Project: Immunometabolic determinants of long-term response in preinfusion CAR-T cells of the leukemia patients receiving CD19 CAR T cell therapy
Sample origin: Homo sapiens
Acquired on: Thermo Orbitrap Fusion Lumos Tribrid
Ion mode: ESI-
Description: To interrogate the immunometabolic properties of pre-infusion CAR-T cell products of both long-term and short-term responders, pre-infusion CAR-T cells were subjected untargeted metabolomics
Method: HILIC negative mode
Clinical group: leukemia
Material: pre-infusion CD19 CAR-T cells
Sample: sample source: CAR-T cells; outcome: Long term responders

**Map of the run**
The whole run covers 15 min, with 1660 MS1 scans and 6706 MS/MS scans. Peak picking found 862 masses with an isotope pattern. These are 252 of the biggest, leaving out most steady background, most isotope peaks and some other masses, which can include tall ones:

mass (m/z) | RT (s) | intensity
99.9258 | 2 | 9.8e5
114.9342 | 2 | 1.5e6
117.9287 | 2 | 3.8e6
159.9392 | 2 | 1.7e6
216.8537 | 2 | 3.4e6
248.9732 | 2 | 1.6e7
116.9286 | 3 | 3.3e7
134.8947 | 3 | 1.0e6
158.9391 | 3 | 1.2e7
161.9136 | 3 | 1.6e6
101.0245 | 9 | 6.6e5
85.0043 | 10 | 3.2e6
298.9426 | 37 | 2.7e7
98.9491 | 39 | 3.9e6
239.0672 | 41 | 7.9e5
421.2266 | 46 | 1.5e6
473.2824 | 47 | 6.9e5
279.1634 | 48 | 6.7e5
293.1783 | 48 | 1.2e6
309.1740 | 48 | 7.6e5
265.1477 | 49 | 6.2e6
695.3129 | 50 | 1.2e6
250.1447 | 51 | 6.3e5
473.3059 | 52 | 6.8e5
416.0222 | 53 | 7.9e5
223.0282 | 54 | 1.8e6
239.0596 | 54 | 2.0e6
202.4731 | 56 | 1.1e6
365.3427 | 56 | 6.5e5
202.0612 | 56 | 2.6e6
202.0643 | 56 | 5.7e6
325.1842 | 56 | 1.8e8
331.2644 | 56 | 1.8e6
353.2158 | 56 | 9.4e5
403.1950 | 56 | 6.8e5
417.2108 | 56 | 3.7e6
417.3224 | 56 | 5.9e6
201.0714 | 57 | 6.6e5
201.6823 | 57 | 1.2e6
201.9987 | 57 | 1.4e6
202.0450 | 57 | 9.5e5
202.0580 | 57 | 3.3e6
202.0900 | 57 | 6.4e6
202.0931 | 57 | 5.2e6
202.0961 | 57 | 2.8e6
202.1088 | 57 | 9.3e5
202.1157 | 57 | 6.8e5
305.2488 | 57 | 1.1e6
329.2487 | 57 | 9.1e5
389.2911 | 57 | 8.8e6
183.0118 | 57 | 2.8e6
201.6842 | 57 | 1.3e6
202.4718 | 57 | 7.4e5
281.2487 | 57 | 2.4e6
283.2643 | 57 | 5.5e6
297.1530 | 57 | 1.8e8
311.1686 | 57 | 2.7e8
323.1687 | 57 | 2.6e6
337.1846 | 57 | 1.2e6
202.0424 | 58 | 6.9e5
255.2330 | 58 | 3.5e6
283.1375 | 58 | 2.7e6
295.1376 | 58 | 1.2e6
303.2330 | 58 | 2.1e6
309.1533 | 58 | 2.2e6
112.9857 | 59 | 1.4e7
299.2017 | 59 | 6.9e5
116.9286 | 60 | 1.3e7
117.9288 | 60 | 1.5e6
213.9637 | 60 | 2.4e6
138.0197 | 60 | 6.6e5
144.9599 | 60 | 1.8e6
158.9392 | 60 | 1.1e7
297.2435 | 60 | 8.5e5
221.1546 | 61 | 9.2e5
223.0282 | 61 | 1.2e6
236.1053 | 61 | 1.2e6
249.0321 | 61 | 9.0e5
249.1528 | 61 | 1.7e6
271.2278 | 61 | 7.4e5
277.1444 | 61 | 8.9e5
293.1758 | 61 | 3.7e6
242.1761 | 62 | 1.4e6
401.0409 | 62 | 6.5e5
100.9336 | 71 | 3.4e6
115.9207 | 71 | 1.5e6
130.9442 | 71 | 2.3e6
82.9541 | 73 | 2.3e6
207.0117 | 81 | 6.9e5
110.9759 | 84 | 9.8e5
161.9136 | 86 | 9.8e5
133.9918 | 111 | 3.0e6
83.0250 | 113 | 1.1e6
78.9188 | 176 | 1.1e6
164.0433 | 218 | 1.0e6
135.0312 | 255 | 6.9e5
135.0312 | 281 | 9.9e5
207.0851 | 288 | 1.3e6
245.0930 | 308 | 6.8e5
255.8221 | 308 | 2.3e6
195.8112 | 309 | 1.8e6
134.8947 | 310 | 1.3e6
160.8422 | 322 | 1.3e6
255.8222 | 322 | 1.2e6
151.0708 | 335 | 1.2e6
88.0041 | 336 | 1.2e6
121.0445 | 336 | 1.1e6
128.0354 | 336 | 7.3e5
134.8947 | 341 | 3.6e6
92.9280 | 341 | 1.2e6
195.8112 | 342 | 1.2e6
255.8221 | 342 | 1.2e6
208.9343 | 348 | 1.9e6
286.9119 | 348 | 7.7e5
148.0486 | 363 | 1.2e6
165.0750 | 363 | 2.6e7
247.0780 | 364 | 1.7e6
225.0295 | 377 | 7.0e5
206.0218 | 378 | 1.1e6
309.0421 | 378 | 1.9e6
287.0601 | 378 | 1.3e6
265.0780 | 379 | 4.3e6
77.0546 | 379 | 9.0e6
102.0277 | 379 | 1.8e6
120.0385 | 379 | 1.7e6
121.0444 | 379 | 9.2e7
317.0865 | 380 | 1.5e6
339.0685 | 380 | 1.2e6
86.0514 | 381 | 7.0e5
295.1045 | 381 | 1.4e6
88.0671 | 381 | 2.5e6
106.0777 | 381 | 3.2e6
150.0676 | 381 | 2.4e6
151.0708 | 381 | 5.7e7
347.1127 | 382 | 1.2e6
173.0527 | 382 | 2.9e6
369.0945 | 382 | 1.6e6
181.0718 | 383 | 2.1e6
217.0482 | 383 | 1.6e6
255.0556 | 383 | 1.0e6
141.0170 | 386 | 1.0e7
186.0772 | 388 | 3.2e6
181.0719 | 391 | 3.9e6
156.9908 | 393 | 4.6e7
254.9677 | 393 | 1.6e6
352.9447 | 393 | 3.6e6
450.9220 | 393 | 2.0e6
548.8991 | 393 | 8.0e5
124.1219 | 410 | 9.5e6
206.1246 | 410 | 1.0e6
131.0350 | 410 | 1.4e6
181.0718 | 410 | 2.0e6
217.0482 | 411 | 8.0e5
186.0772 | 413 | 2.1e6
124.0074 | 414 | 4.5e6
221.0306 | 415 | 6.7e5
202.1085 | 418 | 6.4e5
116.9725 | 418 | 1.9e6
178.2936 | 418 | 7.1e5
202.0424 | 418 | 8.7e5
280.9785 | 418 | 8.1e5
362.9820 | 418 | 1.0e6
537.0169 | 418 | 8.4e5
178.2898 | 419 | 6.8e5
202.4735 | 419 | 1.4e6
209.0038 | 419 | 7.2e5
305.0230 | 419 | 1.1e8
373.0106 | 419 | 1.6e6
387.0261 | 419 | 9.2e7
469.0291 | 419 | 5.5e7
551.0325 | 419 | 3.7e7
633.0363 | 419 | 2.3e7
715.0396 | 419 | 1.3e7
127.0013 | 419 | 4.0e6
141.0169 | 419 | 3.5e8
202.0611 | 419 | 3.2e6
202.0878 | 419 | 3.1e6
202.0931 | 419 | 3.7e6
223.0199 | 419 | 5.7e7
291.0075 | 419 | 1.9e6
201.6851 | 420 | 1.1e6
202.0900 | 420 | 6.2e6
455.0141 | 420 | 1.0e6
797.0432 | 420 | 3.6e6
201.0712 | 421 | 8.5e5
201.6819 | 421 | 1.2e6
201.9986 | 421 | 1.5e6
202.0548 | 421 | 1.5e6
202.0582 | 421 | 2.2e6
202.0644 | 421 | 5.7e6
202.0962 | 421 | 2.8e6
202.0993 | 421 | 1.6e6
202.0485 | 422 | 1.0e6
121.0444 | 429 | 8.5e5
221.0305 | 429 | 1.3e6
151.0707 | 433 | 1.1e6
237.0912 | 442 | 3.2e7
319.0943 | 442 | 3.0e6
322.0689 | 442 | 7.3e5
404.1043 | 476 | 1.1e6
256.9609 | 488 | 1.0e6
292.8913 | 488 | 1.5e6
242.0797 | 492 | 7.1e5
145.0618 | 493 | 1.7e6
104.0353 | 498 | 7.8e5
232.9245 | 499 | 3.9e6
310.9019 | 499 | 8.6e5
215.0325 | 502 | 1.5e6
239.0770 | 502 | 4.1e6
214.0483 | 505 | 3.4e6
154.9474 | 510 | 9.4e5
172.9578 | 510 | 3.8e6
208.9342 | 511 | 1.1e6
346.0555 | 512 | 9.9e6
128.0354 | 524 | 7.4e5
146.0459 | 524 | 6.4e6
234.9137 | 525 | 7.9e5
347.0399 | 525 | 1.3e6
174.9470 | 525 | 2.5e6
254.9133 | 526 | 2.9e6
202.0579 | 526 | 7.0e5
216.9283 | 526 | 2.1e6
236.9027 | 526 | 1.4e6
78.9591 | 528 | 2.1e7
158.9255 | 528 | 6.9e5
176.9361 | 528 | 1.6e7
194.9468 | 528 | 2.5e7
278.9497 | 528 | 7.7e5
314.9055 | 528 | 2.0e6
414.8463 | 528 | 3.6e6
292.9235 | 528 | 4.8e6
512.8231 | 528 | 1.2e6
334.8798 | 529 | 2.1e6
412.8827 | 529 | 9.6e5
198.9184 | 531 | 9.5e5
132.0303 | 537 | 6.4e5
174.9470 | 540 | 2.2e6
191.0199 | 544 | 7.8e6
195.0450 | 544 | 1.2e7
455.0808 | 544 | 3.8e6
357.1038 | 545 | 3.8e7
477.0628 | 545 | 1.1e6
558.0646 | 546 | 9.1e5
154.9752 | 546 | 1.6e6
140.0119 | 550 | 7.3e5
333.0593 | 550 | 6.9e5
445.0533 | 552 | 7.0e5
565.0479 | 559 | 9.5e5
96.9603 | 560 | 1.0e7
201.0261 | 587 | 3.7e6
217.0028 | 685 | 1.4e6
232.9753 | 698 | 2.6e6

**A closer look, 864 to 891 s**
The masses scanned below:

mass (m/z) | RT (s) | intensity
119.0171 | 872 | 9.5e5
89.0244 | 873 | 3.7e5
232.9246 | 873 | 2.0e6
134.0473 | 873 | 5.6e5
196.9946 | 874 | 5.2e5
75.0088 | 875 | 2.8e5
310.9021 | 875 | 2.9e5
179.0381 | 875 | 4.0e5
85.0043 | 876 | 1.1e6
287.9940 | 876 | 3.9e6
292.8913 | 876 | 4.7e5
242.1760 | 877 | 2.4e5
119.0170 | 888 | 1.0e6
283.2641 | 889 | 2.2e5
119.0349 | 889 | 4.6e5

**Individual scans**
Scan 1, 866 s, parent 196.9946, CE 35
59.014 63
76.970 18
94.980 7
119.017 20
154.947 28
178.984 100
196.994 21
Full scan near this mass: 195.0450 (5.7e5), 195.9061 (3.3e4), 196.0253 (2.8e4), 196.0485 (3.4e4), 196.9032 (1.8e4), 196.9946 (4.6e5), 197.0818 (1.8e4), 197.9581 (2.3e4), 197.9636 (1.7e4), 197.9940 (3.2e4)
Mass differences fit H2O to 178.984, C3H6 to 154.947. Tentative formulas, best first: C5H9O4S2-, score 0.86. If right, neutral C5H10O4S2, [M-H]-.

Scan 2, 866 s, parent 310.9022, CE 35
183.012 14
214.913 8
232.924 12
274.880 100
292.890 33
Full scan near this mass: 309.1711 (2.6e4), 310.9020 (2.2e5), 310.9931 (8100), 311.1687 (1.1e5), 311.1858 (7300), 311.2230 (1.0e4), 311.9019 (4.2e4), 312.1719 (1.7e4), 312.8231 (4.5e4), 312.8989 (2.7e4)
Mass differences fit H2O to 292.890, 2 H2O to 274.880.

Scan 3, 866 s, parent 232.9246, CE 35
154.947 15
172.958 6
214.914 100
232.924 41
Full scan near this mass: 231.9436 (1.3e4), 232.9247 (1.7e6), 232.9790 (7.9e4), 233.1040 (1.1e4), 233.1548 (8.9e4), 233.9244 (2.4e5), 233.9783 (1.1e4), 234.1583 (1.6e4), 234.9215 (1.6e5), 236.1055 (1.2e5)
Likely inorganic or metal-containing ion.

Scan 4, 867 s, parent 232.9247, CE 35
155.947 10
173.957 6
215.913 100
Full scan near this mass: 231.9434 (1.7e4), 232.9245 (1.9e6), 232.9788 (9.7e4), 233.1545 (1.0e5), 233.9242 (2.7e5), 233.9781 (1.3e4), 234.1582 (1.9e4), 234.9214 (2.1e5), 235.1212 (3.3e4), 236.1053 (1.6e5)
Likely inorganic or metal-containing ion.

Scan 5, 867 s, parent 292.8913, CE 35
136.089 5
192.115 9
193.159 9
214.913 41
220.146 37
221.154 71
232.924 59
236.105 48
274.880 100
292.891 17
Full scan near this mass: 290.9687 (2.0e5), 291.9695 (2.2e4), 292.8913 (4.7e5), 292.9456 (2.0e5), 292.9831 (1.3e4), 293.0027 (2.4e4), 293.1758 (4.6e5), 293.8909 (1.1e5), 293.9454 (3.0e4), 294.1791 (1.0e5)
Likely inorganic or metal-containing ion. A better scan would help confirm this. The spectrum may be mixed.

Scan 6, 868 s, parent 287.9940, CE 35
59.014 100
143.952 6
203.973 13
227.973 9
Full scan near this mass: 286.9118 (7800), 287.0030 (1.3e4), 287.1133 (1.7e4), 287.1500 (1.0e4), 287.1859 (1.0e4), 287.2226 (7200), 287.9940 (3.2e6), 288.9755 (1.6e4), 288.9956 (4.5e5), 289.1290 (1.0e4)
Low-mass fragments fit 59.014 C2H3O2-. Tentative formulas, best first: C8H8N3O5P2-, score 0.13.

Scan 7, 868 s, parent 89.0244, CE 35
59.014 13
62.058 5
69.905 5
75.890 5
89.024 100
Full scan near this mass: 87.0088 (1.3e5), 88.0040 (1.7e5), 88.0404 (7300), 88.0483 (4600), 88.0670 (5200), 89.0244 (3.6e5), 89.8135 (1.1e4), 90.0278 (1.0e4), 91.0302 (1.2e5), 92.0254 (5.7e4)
Mass differences fit CH2O to 59.014. Likely formula C3H6O3 ([M-H]-, ion C3H5O3-).

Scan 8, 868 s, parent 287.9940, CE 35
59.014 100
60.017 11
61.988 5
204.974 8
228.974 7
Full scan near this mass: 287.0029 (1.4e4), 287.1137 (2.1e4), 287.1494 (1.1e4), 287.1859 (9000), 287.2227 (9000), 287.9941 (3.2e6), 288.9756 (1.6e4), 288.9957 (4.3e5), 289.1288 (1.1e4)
Low-mass fragments fit 59.014 C2H3O2-. Tentative formulas, best first: C8H8N3O5P2-, score 0.09.

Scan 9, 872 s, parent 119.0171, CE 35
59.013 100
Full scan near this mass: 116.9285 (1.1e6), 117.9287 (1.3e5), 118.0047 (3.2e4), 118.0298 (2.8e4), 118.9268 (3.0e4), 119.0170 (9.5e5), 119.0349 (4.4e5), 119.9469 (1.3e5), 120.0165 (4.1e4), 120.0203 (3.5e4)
Likely formula C4H8O2S ([M-H]-, ion C4H7O2S-).
Candidates for C4H8O2S [M-H]-, with the chance of each:
  3-(Methylthio)propionic acid, CSCCC(=O)O, p=0.16
  2-sulfanylethyl acetate, CC(=O)OCCS, p=0.03
  not listed, p=0.81

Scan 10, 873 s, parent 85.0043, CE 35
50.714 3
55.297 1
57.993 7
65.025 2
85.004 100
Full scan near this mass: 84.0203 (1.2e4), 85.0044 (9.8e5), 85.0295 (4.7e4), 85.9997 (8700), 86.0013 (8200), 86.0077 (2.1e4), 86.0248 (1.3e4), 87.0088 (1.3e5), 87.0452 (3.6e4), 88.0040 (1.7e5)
Mass differences fit HCN to 57.993. Likely formula C2H2N2O2 ([M-H]-, ion C2HN2O2-). A better scan would help confirm this.
Candidates for C2H2N2O2 [M-H]-, with the chance of each:
  1-cyano-N-hydroxyformamide, N#CC(=O)NO, p=0.25
  not listed, p=0.75

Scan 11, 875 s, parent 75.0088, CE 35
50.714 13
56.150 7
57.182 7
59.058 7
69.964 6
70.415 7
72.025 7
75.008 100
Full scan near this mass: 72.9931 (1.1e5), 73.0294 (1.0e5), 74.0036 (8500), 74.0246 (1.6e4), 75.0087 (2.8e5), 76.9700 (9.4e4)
Composition C2H3O3-; not identified further.

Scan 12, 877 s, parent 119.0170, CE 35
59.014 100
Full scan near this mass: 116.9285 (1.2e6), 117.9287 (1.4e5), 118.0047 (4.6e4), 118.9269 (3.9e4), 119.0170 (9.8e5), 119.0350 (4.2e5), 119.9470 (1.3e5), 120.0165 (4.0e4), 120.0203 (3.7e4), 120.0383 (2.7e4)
Likely formula C4H8O2S ([M-H]-, ion C4H7O2S-).
Candidates for C4H8O2S [M-H]-, with the chance of each:
  3-(Methylthio)propionic acid, CSCCC(=O)O, p=0.16
  2-sulfanylethyl acetate, CC(=O)OCCS, p=0.03
  not listed, p=0.81

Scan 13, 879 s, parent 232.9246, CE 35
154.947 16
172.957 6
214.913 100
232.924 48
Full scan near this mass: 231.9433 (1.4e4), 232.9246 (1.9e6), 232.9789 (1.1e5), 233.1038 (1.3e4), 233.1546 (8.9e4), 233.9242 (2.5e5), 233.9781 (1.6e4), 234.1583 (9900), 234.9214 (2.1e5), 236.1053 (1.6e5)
Likely inorganic or metal-containing ion.

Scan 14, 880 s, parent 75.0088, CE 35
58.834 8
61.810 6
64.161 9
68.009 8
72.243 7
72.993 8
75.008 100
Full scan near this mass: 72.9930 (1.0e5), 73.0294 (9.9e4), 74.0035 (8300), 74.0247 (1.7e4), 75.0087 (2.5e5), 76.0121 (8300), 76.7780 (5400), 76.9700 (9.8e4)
Composition C2H3O3-; not identified further. A better scan would help confirm this.

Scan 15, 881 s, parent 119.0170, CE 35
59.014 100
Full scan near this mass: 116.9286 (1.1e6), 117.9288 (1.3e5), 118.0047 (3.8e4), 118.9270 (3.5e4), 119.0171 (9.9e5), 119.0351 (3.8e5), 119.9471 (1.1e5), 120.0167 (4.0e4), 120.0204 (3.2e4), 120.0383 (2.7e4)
Likely formula C4H8O2S ([M-H]-, ion C4H7O2S-).
Candidates for C4H8O2S [M-H]-, with the chance of each:
  3-(Methylthio)propionic acid, CSCCC(=O)O, p=0.16
  2-sulfanylethyl acetate, CC(=O)OCCS, p=0.03
  not listed, p=0.81

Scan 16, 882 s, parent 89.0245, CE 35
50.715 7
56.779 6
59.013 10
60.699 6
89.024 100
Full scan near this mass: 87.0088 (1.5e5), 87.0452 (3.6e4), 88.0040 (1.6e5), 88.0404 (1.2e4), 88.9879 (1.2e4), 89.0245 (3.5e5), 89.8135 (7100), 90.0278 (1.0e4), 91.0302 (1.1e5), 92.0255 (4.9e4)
Mass differences fit CH2O to 59.013. Composition C3H5O3-; not identified further. A better scan would help confirm this.

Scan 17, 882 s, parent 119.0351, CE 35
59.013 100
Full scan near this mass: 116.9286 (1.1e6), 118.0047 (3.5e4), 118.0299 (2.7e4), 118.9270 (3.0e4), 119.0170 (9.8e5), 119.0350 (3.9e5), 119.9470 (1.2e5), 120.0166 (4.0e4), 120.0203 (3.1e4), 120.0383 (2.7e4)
Mass differences fit C2H4O2 to 59.013. Composition C4H7O4-; not identified further. The spectrum may be mixed.

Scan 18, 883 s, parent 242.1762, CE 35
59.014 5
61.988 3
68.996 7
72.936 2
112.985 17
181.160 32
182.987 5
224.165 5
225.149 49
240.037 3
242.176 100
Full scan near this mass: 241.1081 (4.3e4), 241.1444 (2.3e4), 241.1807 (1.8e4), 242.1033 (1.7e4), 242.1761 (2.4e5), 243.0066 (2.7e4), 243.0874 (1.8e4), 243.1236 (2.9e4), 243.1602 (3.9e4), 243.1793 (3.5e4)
Likely formula C13H25NO3 ([M-H]-, ion C13H24NO3-).
Candidates for C13H25NO3 [M-H]-, with the chance of each:
  13-amino-13-oxotridecanoic acid, NC(=O)CCCCCCCCCCCC(=O)O (in silico), p=0.18
  not listed, p=0.82

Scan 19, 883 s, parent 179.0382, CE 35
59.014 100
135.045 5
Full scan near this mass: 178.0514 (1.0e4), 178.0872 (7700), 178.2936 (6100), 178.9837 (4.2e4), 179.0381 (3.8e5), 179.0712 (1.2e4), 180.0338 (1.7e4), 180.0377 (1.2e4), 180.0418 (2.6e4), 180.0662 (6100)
Best ion formula, uncertain: C6H11O4S-.

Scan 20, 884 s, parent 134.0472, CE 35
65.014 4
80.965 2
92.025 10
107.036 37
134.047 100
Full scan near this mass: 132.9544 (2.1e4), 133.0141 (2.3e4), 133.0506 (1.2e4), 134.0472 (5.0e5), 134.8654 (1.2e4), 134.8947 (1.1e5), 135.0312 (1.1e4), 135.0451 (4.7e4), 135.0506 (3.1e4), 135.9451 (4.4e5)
Adenine, Nc1nc[nH]c2ncnc1-2; C5H5N5, [M-H]-. No standard was run.
Candidates for C5H5N5 [M-H]-, with the chance of each:
  Adenine, Nc1nc[nH]c2ncnc1-2, p=0.95
  not listed, p=0.05

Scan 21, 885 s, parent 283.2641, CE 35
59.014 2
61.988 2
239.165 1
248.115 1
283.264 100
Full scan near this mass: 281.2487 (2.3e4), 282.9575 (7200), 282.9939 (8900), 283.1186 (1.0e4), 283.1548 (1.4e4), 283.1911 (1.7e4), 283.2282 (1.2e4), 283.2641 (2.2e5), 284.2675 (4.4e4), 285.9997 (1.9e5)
Composition C18H35O2-; not identified further.

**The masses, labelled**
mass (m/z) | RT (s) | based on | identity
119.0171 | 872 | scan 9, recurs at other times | probably C4H8O2S [M-H]- (perhaps background, or a peak's tail)
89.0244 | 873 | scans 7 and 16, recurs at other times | probably C3H6O3 [M-H]- (perhaps background, or a peak's tail)
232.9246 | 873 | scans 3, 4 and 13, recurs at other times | probably an inorganic or metal-containing ion (perhaps background, or a peak's tail)
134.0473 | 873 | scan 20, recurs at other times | Adenine, C5H5N5 [M-H]- (perhaps background, or a peak's tail)
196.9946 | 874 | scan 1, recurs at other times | unknown (perhaps background, or a peak's tail)
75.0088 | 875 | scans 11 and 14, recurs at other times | probably C2H3O3- (perhaps background, or a peak's tail)
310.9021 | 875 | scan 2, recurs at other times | unknown (perhaps background, or a peak's tail)
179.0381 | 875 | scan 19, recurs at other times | tentatively C6H11O4S- (perhaps background, or a peak's tail)
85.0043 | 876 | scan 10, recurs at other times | probably C2H2N2O2 [M-H]- (perhaps background, or a peak's tail)
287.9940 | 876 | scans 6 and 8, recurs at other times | unknown (perhaps background, or a peak's tail)
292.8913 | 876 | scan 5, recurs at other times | probably an inorganic or metal-containing ion (perhaps background, or a peak's tail)
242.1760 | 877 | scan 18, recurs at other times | probably C13H25NO3 [M-H]- (perhaps background, or a peak's tail)
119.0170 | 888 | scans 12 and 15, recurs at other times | probably C4H8O2S [M-H]- (perhaps background, or a peak's tail)
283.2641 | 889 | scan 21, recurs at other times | probably C18H35O2- (perhaps background, or a peak's tail)
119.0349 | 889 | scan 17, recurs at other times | C4H7O4- (the spectrum may be mixed) (perhaps background, or a peak's tail)